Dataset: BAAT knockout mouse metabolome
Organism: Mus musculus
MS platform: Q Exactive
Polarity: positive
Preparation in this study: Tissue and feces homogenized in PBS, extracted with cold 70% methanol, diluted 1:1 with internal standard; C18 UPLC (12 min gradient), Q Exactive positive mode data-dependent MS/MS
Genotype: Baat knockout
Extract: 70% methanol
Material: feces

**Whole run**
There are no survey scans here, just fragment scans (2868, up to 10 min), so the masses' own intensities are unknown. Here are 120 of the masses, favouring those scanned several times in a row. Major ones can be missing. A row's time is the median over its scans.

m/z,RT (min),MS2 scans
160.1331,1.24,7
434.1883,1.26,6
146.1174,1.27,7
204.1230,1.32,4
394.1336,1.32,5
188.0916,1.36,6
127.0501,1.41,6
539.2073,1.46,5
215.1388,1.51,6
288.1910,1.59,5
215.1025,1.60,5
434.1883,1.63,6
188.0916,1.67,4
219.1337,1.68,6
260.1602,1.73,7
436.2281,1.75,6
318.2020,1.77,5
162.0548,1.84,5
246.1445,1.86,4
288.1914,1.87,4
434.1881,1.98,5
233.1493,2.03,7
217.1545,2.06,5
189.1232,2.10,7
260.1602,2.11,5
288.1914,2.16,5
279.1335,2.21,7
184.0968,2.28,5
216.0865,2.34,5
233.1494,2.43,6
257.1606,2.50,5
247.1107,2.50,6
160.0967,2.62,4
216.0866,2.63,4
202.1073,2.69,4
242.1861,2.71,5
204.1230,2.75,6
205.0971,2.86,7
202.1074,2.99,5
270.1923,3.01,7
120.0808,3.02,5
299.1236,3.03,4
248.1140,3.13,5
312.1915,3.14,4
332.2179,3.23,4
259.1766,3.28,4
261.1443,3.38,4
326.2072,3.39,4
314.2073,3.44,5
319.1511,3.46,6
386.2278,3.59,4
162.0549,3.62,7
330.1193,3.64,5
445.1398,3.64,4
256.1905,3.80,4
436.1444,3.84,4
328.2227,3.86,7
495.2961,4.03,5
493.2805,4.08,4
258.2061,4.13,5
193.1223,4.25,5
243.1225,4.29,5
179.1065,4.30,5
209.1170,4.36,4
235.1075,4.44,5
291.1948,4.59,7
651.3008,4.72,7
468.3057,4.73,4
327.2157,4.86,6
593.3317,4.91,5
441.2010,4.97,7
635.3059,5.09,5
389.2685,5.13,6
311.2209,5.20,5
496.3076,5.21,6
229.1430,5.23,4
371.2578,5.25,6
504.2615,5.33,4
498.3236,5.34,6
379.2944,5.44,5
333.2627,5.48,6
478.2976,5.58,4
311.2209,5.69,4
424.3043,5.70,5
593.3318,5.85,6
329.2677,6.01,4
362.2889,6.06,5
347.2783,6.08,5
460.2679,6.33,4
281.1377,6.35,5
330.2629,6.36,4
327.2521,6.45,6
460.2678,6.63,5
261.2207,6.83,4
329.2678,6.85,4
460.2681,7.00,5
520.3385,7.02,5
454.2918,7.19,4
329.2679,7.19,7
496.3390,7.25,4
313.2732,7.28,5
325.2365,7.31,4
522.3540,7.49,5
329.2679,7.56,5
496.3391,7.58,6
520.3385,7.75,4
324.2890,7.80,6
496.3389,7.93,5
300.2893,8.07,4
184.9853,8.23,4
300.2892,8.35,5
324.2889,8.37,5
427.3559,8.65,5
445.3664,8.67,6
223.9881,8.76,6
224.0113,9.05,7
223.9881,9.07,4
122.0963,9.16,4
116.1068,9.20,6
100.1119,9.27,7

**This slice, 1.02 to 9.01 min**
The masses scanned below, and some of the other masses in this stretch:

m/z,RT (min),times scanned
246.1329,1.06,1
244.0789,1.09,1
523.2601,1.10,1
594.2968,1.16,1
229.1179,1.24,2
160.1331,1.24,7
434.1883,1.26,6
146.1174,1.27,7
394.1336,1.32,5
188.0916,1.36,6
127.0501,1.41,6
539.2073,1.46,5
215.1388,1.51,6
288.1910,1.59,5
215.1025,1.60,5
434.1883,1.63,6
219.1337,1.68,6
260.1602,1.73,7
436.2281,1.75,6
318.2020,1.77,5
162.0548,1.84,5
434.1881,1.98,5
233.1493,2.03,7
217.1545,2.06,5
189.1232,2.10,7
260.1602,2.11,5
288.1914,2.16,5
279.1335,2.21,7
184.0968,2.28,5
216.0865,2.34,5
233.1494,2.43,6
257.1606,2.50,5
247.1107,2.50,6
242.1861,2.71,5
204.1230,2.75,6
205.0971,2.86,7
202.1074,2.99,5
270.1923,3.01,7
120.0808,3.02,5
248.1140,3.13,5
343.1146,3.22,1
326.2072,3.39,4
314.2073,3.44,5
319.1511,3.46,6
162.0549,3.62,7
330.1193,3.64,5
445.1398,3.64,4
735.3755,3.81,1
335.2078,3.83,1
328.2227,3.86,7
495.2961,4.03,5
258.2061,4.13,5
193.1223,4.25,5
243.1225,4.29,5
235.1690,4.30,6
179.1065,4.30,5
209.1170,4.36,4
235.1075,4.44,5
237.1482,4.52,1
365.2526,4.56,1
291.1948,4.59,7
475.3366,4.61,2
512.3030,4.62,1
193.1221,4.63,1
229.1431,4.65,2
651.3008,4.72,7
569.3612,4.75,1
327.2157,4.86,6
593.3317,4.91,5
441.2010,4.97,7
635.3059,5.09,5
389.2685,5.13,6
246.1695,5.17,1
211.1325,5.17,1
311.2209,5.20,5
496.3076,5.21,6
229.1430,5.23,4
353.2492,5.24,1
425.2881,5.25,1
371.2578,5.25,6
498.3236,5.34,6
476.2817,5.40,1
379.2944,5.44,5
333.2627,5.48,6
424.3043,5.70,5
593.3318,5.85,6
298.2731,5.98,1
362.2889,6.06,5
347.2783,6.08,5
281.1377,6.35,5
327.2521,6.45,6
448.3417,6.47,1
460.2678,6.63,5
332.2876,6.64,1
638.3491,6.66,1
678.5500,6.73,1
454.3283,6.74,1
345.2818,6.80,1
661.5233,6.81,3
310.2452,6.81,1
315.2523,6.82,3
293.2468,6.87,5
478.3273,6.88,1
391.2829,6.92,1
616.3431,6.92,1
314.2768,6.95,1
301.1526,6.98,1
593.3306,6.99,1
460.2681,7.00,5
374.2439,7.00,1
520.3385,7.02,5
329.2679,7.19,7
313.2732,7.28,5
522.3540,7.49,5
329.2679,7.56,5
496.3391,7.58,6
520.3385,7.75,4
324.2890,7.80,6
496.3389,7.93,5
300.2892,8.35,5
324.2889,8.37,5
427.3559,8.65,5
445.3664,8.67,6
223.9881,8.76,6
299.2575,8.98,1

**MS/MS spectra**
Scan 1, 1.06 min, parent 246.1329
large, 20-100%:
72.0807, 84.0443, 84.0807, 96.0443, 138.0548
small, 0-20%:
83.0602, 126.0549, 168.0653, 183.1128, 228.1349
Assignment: Ion formula probably C11H20NO5+. The call may need more than this one scan. Some main peaks are unassigned, so the spectrum may be mixed.

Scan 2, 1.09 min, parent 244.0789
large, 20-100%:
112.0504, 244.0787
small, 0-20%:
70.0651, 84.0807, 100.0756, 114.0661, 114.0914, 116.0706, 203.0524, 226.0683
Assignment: The ion is C8H15NNaO6+. Another ion of the same compound would help confirm this. Estimated probability 0.91.
Peak assignments: 70.0651 = C4H8N+ | 84.0807 = C5H10N+ | 100.0756 = C5H10NO+ | 114.0914 = C6H12NO+ | 116.0706 = C5H10NO2+ | 203.0524 = C6H12NaO6+ | 226.0683 = C8H13NNaO5+ | 244.0787 = C8H15NNaO6+ (precursor)

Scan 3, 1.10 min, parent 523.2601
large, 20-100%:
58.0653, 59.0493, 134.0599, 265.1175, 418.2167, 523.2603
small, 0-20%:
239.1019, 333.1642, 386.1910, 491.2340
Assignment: Neutral losses: CH4O to 491.2340. Low-mass fragments fit 59.0493 C3H7O+, 58.0653 C3H8N+. Candidate ion formulas, none certain: C21H39N4O11+ 0.48.

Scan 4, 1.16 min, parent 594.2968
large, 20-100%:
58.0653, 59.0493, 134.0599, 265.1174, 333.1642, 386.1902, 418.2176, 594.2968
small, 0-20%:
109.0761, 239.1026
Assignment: Low-mass fragments fit 109.0761 C6H9N2+, 59.0493 C3H7O+, 58.0653 C3H8N+. Candidate ion formulas, none certain: C24H44N5O12+ 0.20.

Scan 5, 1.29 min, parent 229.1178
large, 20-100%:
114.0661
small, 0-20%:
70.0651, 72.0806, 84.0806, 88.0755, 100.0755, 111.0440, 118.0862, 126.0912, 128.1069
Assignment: The ion is C10H17N2O4+. This scan alone may not settle the call.

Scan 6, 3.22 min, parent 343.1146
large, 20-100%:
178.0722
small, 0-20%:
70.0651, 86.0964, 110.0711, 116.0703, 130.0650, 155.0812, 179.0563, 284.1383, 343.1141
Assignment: Low-mass fragments fit 130.0650 C9H8N+, 116.0703 C5H10NO2+, 110.0711 C5H8N3+, 70.0651 C4H8N+. Candidate ion formulas, none certain: C15H15N6O4+ 0.26.

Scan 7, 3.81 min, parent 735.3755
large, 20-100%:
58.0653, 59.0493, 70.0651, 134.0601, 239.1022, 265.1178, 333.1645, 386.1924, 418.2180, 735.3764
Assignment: Low-mass fragments fit 70.0651 C4H8N+, 59.0493 C3H7O+, 58.0653 C3H8N+. Commonly read as 70.0651 (proline immonium), though other structures fit.

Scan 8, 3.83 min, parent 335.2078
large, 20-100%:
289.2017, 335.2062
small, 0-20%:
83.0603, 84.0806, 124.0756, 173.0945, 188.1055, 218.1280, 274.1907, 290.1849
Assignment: Neutral losses: CH2O2 to 289.2017. Low-mass fragments fit 124.0756 C7H10NO+, 84.0806 C5H10N+, 83.0603 C4H7N2+. Candidate ion formulas, none certain: C17H27N4O3+ 0.40.

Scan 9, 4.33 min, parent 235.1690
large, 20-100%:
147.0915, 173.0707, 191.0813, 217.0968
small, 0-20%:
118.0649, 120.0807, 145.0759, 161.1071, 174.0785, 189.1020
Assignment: Ion formula probably C15H23O2+. This scan alone may not settle the call. Some main peaks are unassigned, so the spectrum may be mixed.

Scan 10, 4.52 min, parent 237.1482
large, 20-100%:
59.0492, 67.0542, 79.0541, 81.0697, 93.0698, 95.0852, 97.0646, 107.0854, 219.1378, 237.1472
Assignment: Neutral losses: H2O to 219.1378. Low-mass fragments fit 107.0854 C8H11+, 97.0646 C6H9O+, 95.0852 C7H11+, 93.0698 C7H9+, 81.0697 C6H9+, 79.0541 C6H7+, 67.0542 C5H7+, 59.0492 C3H7O+.

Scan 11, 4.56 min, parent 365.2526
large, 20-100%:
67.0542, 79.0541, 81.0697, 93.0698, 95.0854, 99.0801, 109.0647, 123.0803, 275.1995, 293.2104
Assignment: Low-mass fragments fit 123.0803 C8H11O+, 109.0647 C7H9O+, 99.0801 C6H11O+, 95.0854 C7H11+, 93.0698 C7H9+, 81.0697 C6H9+, 79.0541 C6H7+, 67.0542 C5H7+.

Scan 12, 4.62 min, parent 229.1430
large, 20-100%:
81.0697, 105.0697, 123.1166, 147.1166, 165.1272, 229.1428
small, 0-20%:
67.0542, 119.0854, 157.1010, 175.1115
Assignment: C12H20O4, seen as [M+H]+: FA 12:2;O2.
Peak assignments: 67.0542 = C5H7+ | 81.0697 = C6H9+ | 105.0697 = C8H9+ | 119.0854 = C9H11+ | 123.1166 = C9H15+ | 147.1166 = C11H15+ | 157.1010 = C12H13+ | 165.1272 = C11H17O+ | 175.1115 = C12H15O+ | 229.1428 = C12H21O4+ (precursor)

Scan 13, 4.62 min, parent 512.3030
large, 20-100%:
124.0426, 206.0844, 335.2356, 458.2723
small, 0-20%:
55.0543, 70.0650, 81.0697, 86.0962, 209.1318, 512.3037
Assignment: Ion formula probably C27H46NO6S+. Estimated probability 0.71.
Peak assignments: 55.0543 = C4H7+ | 70.0650 = C4H8N+ | 81.0697 = C6H9+ | 86.0962 = C5H12N+ | 124.0426 = C3H10NO2S+ | 206.0844 = C8H16NO3S+ | 209.1318 = C16H17+ | 335.2356 = C24H31O+ | 458.2723 = C27H40NO3S+ | 512.3037 = C27H46NO6S+ (precursor)
Possible structures for C27H45NO6S [M+H]+ (probability): CC(CCC(=O)NCCS(C)(=O)=O)C1CCC2C3C(=O)CC4CC(O)CCC4(C)C3CC(O)C12C (in silico): 21% | something else: 79%

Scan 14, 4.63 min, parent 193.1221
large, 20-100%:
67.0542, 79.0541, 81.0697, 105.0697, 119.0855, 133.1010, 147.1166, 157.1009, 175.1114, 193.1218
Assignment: Elutes with scan 12, and the two masses fit one molecule, C12H20O4, as [M+H]+ there and [M+H-2H2O]+ here. That would make the ion C12H17O2+.
Peak assignments: 67.0542 = C5H7+ | 79.0541 = C6H7+ | 81.0697 = C6H9+ | 105.0697 = C8H9+ | 119.0855 = C9H11+ | 133.1010 = C10H13+ | 147.1166 = C11H15+ | 157.1009 = C12H13+ | 175.1114 = C12H15O+ | 193.1218 = C12H17O2+ (precursor)

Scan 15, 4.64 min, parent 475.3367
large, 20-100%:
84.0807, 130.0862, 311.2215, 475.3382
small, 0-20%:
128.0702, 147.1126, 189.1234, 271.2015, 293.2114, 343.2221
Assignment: Ion formula probably C24H47N2O7+. Estimated probability 0.69.
Peak assignments: 84.0807 = C5H10N+ | 128.0702 = C6H10NO2+ | 130.0862 = C6H12NO2+ | 147.1126 = C6H15N2O2+ | 189.1234 = C8H17N2O3+ | 271.2015 = C14H27N2O3+ | 311.2215 = C18H31O4+ | 343.2221 = C17H31N2O5+ | 475.3382 = C24H47N2O7+ (precursor)

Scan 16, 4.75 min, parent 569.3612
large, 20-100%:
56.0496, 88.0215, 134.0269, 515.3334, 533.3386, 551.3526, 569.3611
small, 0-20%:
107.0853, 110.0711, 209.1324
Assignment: Low-mass fragments fit 110.0711 C5H8N3+, 107.0853 C8H11+, 56.0496 C3H6N+. Commonly read as 110.0711 (histidine immonium), though other structures fit. Candidate ion formulas, none certain: C30H53N2O6S+ 0.34.

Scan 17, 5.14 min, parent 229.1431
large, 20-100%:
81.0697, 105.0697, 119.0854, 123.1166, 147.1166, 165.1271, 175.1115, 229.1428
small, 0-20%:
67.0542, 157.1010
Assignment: Lipid FA 12:2;O2 (C12H20O4, [M+H]+), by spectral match.
Peak assignments: 67.0542 = C5H7+ | 81.0697 = C6H9+ | 105.0697 = C8H9+ | 119.0854 = C9H11+ | 123.1166 = C9H15+ | 147.1166 = C11H15+ | 157.1010 = C12H13+ | 165.1271 = C11H17O+ | 175.1115 = C12H15O+ | 229.1428 = C12H21O4+ (precursor)

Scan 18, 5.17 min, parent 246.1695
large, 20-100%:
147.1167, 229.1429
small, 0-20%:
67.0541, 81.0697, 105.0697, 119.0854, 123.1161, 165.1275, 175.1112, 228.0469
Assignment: Appears at about the same time as scan 17, and together they fit one molecule, C12H20O4, as [M+H]+ there and [M+NH4]+ here. So this ion is probably C12H24NO4+.
Peak assignments: 67.0541 = C5H7+ | 81.0697 = C6H9+ | 105.0697 = C8H9+ | 119.0854 = C9H11+ | 123.1161 = C9H15+ | 147.1167 = C11H15+ | 165.1275 = C11H17O+ | 175.1112 = C12H15O+ | 229.1429 = C12H21O4+

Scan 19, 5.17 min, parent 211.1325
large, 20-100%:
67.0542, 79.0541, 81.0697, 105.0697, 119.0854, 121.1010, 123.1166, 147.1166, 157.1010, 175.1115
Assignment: Elutes with scan 17, and the two masses fit one molecule, C12H20O4, as [M+H]+ there and [M+H-H2O]+ here. A weak lead: FA 12:2;O2, C12H20O4, [M+H-H2O]+. Estimated probability 0.50.
Peak assignments: 67.0542 = C5H7+ | 79.0541 = C6H7+ | 81.0697 = C6H9+ | 105.0697 = C8H9+ | 119.0854 = C9H11+ | 123.1166 = C9H15+ | 147.1166 = C11H15+ | 157.1010 = C12H13+ | 175.1115 = C12H15O+

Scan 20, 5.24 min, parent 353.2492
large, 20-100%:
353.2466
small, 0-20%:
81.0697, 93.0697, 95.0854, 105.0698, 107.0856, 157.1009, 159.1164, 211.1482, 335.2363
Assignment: Low-mass fragments fit 107.0856 C8H11+, 105.0698 C8H9+, 95.0854 C7H11+, 93.0697 C7H9+, 81.0697 C6H9+.

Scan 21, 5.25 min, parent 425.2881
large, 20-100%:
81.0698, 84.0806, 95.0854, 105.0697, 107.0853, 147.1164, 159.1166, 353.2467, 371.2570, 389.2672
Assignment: Neutral losses: 2 H2O to 389.2672, 3 H2O to 371.2570. Low-mass fragments fit 159.1166 C12H15+, 147.1164 C11H15+, 107.0853 C8H11+, 105.0697 C8H9+, 95.0854 C7H11+, 84.0806 C5H10N+, 81.0698 C6H9+. Commonly read as 84.0806 (lysine or pipecolate immonium), though other structures fit.

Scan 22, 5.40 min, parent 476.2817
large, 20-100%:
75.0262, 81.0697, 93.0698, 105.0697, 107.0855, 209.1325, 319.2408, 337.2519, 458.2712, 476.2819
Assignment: [M+H-2H2O]+ of C27H45NO6S; best candidate, uncertain: Cys-CA, CC(CCC(=O)NC(CS)C(=O)O)C1CCC2C3C(O)CC4CC(O)CCC4(C)C3CC(O)C12C. Estimated probability 0.58. Likely class: Steroids and steroid derivatives.
Peak assignments: 75.0262 = C3H7S+ | 81.0697 = C6H9+ | 93.0698 = C7H9+ | 105.0697 = C8H9+ | 107.0855 = C8H11+ | 209.1325 = C16H17+ | 319.2408 = C24H31+ | 337.2519 = C24H33O+ | 458.2712 = C27H40NO3S+ | 476.2819 = C27H42NO4S+ (precursor)
Possible structures for C27H45NO6S [M+H-2H2O]+ (probability): Cys-CA, CC(CCC(=O)NC(CS)C(=O)O)C1CCC2C3C(O)CC4CC(O)CCC4(C)C3CC(O)C12C: 58% | something else: 42%

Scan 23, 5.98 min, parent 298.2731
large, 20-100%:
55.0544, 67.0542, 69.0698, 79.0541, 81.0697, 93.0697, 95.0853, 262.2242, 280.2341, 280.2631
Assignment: The ion is C18H36NO2+. Estimated probability 0.97.
Peak assignments: 55.0544 = C4H7+ | 67.0542 = C5H7+ | 69.0698 = C5H9+ | 79.0541 = C6H7+ | 81.0697 = C6H9+ | 93.0697 = C7H9+ | 95.0853 = C7H11+ | 280.2631 = C18H34NO+

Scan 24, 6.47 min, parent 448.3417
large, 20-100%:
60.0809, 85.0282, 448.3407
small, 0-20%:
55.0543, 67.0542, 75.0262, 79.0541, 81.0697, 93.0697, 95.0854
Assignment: Lipid CAR 20:4 (C27H45NO4, [M+H]+), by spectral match.
Peak assignments: 55.0543 = C4H7+ | 60.0809 = C3H10N+ | 67.0542 = C5H7+ | 79.0541 = C6H7+ | 81.0697 = C6H9+ | 85.0282 = C4H5O2+ | 93.0697 = C7H9+ | 95.0854 = C7H11+ | 448.3407 = C27H46NO4+ (precursor)

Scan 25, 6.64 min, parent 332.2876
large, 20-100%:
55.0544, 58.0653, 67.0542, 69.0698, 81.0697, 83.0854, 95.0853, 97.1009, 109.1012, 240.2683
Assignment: Ion formula probably C19H39O4+. The selected precursor is its M+1 isotope peak. Estimated probability 0.63.

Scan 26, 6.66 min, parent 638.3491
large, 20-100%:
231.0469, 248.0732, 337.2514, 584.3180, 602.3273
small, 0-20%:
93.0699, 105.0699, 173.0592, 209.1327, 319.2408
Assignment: Likely formula C37H51NO6S ([M+H]+, ion C37H52NO6S+). Estimated probability 0.87.
Peak assignments: 93.0699 = C7H9+ | 105.0699 = C8H9+ | 173.0592 = C11H9O2+ | 209.1327 = C16H17+ | 231.0469 = C13H11O2S+ | 248.0732 = C13H14NO2S+ | 319.2408 = C24H31+ | 337.2514 = C24H33O+ | 584.3180 = C37H46NO3S+ | 602.3273 = C37H48NO4S+
Possible structures for C37H51NO6S [M+H]+ (probability): CC1=C(SCCNC(=O)CCC(C)C2CCC3C4C(O)CC5CC(O)CCC5(C)C4CC(O)C23C)C(=O)c2ccccc2C1=O (in silico): 15% | something else: 85%

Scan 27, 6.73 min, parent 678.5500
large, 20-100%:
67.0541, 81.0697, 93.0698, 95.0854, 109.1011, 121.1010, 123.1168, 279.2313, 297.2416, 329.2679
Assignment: Likely formula C37H72O9 ([M+NH4]+, ion C37H76NO9+). Estimated probability 0.89. Likely class: Fatty Acyls.
Peak assignments: 67.0541 = C5H7+ | 81.0697 = C6H9+ | 93.0698 = C7H9+ | 95.0854 = C7H11+ | 109.1011 = C8H13+ | 123.1168 = C9H15+ | 279.2313 = C18H31O2+ | 297.2416 = C18H33O3+ | 329.2679 = C19H37O4+

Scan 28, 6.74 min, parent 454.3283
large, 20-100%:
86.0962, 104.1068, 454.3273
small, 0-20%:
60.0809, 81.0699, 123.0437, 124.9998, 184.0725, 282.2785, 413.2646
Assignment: Likely the lipid LPC O-14:0 (C22H48NO6P, [M+H]+). Estimated probability 0.78.
Peak assignments: 60.0809 = C3H10N+ | 81.0699 = C6H9+ | 86.0962 = C5H12N+ | 104.1068 = C5H14NO+ | 123.0437 = C7H7O2+ | 124.9998 = C2H6O4P+ | 184.0725 = C5H15NO4P+ | 282.2785 = C18H36NO+ | 454.3273 = C22H49NO6P+ (precursor)

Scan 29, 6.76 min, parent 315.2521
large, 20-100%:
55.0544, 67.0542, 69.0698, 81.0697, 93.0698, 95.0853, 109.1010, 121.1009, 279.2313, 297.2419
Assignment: A weak lead: FA 18:1;O2, C18H34O4, [M+H]+. Estimated probability 0.55.
Peak assignments: 55.0544 = C4H7+ | 67.0542 = C5H7+ | 69.0698 = C5H9+ | 81.0697 = C6H9+ | 93.0698 = C7H9+ | 95.0853 = C7H11+ | 109.1010 = C8H13+ | 279.2313 = C18H31O2+ | 297.2419 = C18H33O3+

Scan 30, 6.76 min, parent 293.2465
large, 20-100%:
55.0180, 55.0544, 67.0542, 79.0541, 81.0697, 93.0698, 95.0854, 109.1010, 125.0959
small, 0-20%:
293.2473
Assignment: A weak lead: FA 18:3 methyl ester, C19H32O2, [M+H]+. Estimated probability 0.58.
Peak assignments: 55.0180 = C3H3O+ | 55.0544 = C4H7+ | 67.0542 = C5H7+ | 79.0541 = C6H7+ | 81.0697 = C6H9+ | 93.0698 = C7H9+ | 95.0854 = C7H11+ | 109.1010 = C8H13+ | 125.0959 = C8H13O+ | 293.2473 = C19H33O2+ (precursor)

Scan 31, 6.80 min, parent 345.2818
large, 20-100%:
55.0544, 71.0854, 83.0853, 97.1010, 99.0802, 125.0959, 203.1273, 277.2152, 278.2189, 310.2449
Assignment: Likely formula C19H34O4 ([M+NH4]+, ion C19H38NO4+). The selected precursor is its M+1 isotope peak. Estimated probability 0.78.

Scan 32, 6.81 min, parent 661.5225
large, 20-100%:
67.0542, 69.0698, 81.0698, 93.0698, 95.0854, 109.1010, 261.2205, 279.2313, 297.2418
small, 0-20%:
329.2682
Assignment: Comes out with scan 27, and the two masses fit one molecule, C37H72O9, as [M+NH4]+ there and [M+H]+ here. So this ion is probably C37H73O9+.
Peak assignments: 67.0542 = C5H7+ | 69.0698 = C5H9+ | 81.0698 = C6H9+ | 93.0698 = C7H9+ | 95.0854 = C7H11+ | 109.1010 = C8H13+ | 261.2205 = C18H29O+ | 279.2313 = C18H31O2+ | 297.2418 = C18H33O3+ | 329.2682 = C19H37O4+

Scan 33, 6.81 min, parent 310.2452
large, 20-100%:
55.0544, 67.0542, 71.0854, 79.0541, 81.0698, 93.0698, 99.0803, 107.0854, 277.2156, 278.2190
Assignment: A weak lead: FA 18:3;O methyl ester, C19H32O3, [M+H]+. The selected precursor is its M+1 isotope peak. Estimated probability 0.53.

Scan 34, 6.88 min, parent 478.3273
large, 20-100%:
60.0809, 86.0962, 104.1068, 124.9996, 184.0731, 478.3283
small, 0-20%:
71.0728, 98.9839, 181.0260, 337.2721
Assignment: A weak lead: LPC O-16:2, C24H48NO6P, [M+H]+. Estimated probability 0.51.
Peak assignments: 60.0809 = C3H10N+ | 86.0962 = C5H12N+ | 98.9839 = H4O4P+ | 104.1068 = C5H14NO+ | 124.9996 = C2H6O4P+ | 181.0260 = C5H10O5P+ | 184.0731 = C5H15NO4P+ | 337.2721 = C21H37O3+ | 478.3283 = C24H49NO6P+ (precursor)

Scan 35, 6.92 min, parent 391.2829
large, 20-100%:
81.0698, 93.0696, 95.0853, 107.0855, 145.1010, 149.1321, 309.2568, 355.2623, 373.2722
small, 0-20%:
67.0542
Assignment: Likely formula C24H38O4 ([M+H]+, ion C24H39O4+). Estimated probability 0.93.
Peak assignments: 67.0542 = C5H7+ | 81.0698 = C6H9+ | 93.0696 = C7H9+ | 95.0853 = C7H11+ | 107.0855 = C8H11+ | 145.1010 = C11H13+ | 149.1321 = C11H17+ | 309.2568 = C23H33+ | 355.2623 = C24H35O2+ | 373.2722 = C24H37O3+

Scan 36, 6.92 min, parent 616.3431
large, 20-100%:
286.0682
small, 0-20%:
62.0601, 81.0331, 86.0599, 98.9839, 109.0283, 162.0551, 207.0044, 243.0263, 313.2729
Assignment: Likely formula C27H54NO12P ([M+H]+, ion C27H55NO12P+). Estimated probability 0.85.
Peak assignments: 62.0601 = C2H8NO+ | 81.0331 = C5H5O+ | 86.0599 = C4H8NO+ | 98.9839 = H4O4P+ | 109.0283 = C6H5O2+ | 162.0551 = C9H8NO2+ | 207.0044 = C6H8O6P+ | 243.0263 = C6H12O8P+ | 286.0682 = C8H17NO8P+ | 313.2729 = C19H37O3+
Possible structures for C27H54NO12P [M+H]+ (probability): CCCCCCCCCCCCCCCC(=O)OCC(O)COC1OC(COP(=O)(O)OCCN)C(O)C(O)C1O (in silico): 17% | something else: 83%

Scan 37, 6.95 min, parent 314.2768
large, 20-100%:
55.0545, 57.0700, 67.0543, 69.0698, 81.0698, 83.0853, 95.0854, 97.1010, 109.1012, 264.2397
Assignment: Likely formula C19H36O3 ([M+H]+, ion C19H37O3+). Estimated probability 0.92. Likely class: Fatty Acyls. The selected precursor is its M+1 isotope peak.

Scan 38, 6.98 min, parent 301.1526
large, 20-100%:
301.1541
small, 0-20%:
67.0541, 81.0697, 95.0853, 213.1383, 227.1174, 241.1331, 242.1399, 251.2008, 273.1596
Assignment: Ion formula probably C17H21N2O3+. This scan alone may not settle the call. Estimated probability 0.74.
Peak assignments: 67.0541 = C5H7+ | 81.0697 = C6H9+ | 95.0853 = C7H11+ | 213.1383 = C14H17N2+ | 227.1174 = C14H15N2O+ | 241.1331 = C15H17N2O+ | 273.1596 = C16H21N2O2+ | 301.1541 = C17H21N2O3+ (precursor)

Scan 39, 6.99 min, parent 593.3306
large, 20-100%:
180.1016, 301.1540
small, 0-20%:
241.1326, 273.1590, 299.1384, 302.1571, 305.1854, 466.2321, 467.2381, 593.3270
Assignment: Likely formula C33H44N4O6 ([M+H]+, ion C33H45N4O6+). Estimated probability 0.86.
Peak assignments: 180.1016 = C10H14NO2+ | 241.1326 = C15H17N2O+ | 273.1590 = C16H21N2O2+ | 299.1384 = C17H19N2O3+ | 301.1540 = C17H21N2O3+ | 466.2321 = C26H32N3O5+ | 593.3270 = C33H45N4O6+ (precursor)

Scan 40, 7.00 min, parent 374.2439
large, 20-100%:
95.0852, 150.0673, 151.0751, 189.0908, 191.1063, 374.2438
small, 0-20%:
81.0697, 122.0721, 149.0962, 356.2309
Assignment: Low-mass fragments fit 149.0962 C10H13O+, 95.0852 C7H11+, 81.0697 C6H9+.

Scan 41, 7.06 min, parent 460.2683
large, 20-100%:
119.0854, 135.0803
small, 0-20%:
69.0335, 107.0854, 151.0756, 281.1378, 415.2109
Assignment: Likely formula C26H34O6 ([M+NH4]+, ion C26H38NO6+). This scan alone may not settle the call. Estimated probability 0.76.
Peak assignments: 69.0335 = C4H5O+ | 107.0854 = C8H11+ | 119.0854 = C9H11+ | 135.0803 = C9H11O+ | 281.1378 = C15H21O5+ | 415.2109 = C24H31O6+

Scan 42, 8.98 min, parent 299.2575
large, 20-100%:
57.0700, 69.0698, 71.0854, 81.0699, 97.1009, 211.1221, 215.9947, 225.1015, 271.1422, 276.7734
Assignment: The ion is C18H35O3+.

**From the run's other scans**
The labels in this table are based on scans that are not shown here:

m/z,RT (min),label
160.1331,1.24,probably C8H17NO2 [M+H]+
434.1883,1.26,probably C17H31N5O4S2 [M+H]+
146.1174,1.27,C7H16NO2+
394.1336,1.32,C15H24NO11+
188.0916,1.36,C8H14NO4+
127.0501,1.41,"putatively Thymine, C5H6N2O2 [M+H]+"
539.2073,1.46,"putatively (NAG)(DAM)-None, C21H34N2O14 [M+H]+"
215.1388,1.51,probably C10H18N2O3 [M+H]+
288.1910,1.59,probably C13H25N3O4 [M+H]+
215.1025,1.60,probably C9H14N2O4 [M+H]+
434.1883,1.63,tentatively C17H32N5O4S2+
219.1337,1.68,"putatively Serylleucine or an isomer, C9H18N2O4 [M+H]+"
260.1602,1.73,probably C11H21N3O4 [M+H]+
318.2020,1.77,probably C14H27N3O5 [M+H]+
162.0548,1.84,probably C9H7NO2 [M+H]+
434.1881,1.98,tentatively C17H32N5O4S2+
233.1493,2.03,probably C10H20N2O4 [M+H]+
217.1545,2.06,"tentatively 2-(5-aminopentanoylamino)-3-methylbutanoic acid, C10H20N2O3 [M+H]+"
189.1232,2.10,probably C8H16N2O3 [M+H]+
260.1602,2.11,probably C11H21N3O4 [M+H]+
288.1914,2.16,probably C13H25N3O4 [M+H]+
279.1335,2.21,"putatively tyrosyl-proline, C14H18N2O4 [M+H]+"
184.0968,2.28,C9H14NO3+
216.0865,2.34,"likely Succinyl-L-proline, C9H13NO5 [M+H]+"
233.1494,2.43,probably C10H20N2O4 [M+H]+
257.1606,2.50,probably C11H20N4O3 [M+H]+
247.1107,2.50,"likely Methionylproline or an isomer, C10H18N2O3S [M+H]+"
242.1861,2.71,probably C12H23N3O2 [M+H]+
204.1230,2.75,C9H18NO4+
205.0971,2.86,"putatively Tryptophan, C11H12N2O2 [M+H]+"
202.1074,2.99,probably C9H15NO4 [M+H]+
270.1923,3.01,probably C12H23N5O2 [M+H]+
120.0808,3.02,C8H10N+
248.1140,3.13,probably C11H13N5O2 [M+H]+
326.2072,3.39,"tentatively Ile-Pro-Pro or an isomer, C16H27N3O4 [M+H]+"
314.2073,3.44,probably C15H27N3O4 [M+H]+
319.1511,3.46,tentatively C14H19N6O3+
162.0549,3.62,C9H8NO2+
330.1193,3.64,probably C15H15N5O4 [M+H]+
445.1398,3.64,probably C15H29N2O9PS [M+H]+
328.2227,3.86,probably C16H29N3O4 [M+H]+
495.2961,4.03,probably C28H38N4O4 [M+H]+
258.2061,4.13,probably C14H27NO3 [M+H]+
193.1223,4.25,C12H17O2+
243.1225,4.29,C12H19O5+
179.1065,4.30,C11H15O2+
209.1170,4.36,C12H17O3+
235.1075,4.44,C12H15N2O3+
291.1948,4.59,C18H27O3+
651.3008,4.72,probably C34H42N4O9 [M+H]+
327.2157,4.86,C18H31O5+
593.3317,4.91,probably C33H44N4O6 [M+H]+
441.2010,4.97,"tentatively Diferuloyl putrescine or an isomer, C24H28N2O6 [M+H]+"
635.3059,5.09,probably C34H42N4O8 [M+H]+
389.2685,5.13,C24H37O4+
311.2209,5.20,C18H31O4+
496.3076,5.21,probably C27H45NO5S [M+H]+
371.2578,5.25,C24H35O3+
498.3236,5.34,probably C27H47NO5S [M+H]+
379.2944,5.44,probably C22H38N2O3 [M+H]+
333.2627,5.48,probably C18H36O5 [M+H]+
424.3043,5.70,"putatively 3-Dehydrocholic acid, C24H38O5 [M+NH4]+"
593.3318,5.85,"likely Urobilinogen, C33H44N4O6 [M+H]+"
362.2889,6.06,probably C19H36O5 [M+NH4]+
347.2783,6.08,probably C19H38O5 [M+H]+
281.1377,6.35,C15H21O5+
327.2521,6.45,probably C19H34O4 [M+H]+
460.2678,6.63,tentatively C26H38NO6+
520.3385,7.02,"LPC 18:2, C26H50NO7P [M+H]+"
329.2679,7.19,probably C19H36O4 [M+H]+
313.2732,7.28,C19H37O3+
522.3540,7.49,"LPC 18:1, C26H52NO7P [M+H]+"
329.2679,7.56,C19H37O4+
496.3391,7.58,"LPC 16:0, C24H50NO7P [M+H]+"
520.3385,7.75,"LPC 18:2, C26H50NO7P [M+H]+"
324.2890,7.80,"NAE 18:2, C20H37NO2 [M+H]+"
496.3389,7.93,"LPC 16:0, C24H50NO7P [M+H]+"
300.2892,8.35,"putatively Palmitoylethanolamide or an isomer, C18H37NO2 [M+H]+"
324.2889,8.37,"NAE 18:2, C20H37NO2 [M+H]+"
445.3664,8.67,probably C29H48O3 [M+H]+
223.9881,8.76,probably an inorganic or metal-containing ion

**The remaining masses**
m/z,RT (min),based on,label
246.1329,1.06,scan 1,tentatively C11H20NO5+ (the spectrum may be mixed)
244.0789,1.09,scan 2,probably C8H15NNaO6+
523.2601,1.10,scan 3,no label
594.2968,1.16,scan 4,no label
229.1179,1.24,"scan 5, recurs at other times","probably C10H17N2O4+ (perhaps background, or a peak's tail)"
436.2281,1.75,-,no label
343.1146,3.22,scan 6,no label
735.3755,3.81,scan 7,no label
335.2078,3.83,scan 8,no label
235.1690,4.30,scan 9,tentatively C15H23O2+ (the spectrum may be mixed)
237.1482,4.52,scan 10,no label
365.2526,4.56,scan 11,no label
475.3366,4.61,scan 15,tentatively C24H47N2O7+
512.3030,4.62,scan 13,tentatively C27H46NO6S+
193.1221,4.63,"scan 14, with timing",probably [M+H-2H2O]+ of the molecule that gives 229.1431 (putatively FA 12:2;O2)
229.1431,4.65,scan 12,"putatively FA 12:2;O2, C12H20O4 [M+H]+"
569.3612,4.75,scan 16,no label
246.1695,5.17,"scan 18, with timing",probably [M+NH4]+ of the molecule that gives 229.1430 (putatively FA 12:2;O2)
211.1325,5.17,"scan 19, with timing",probably [M+H-H2O]+ of the molecule that gives 229.1430 (putatively FA 12:2;O2)
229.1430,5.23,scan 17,"putatively FA 12:2;O2, C12H20O4 [M+H]+"
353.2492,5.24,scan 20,no label
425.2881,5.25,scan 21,no label
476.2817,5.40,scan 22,"tentatively Cys-CA, C27H45NO6S [M+H-2H2O]+"
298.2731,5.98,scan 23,C18H36NO2+
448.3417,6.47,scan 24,"putatively CAR 20:4, C27H45NO4 [M+H]+"
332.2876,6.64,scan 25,perhaps an isotope peak of C19H39O4+
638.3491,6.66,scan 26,probably C37H51NO6S [M+H]+
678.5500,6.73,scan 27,probably C37H72O9 [M+NH4]+
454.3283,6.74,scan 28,"likely LPC O-14:0, C22H48NO6P [M+H]+"
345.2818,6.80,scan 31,perhaps an isotope peak of C19H38NO4+
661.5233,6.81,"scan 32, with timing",probably [M+H]+ of the molecule that gives 678.5500 (C37H72O9)
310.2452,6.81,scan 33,perhaps an isotope peak of C19H33O3+
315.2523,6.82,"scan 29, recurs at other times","tentatively FA 18:1;O2, C18H34O4 [M+H]+ (perhaps background, or a peak's tail)"
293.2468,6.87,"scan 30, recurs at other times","tentatively FA 18:3 methyl ester, C19H32O2 [M+H]+ (perhaps background, or a peak's tail)"
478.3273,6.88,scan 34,"tentatively LPC O-16:2, C24H48NO6P [M+H]+"
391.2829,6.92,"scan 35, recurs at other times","probably C24H38O4 [M+H]+ (perhaps background, or a peak's tail)"
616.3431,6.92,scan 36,probably C27H54NO12P [M+H]+
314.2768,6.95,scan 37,perhaps an isotope peak of C19H37O3+
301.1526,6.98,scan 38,tentatively C17H21N2O3+
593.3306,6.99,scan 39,probably C33H44N4O6 [M+H]+
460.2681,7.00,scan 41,probably C26H34O6 [M+NH4]+
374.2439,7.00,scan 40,no label
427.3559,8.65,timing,probably [M+H-H2O]+ of the molecule that gives 445.3664 (C29H48O3)
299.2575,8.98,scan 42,probably C18H35O3+

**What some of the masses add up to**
- At 4.65 min, 2 masses probably come from one molecule, putatively FA 12:2;O2 (C12H20O4): 229.1431 [M+H]+ and 193.1221 [M+H-2H2O]+.
- At 5.23 min, 3 masses probably come from one molecule, putatively FA 12:2;O2 (C12H20O4): 229.1430 [M+H]+, 246.1695 [M+NH4]+ and 211.1325 [M+H-H2O]+.
- At 6.73 min, 2 masses probably come from one molecule, C37H72O9: 678.5500 [M+NH4]+ and 661.5233 [M+H]+.
- At 8.67 min, 2 masses probably come from one molecule, C29H48O3: 445.3664 [M+H]+ and 427.3559 [M+H-H2O]+.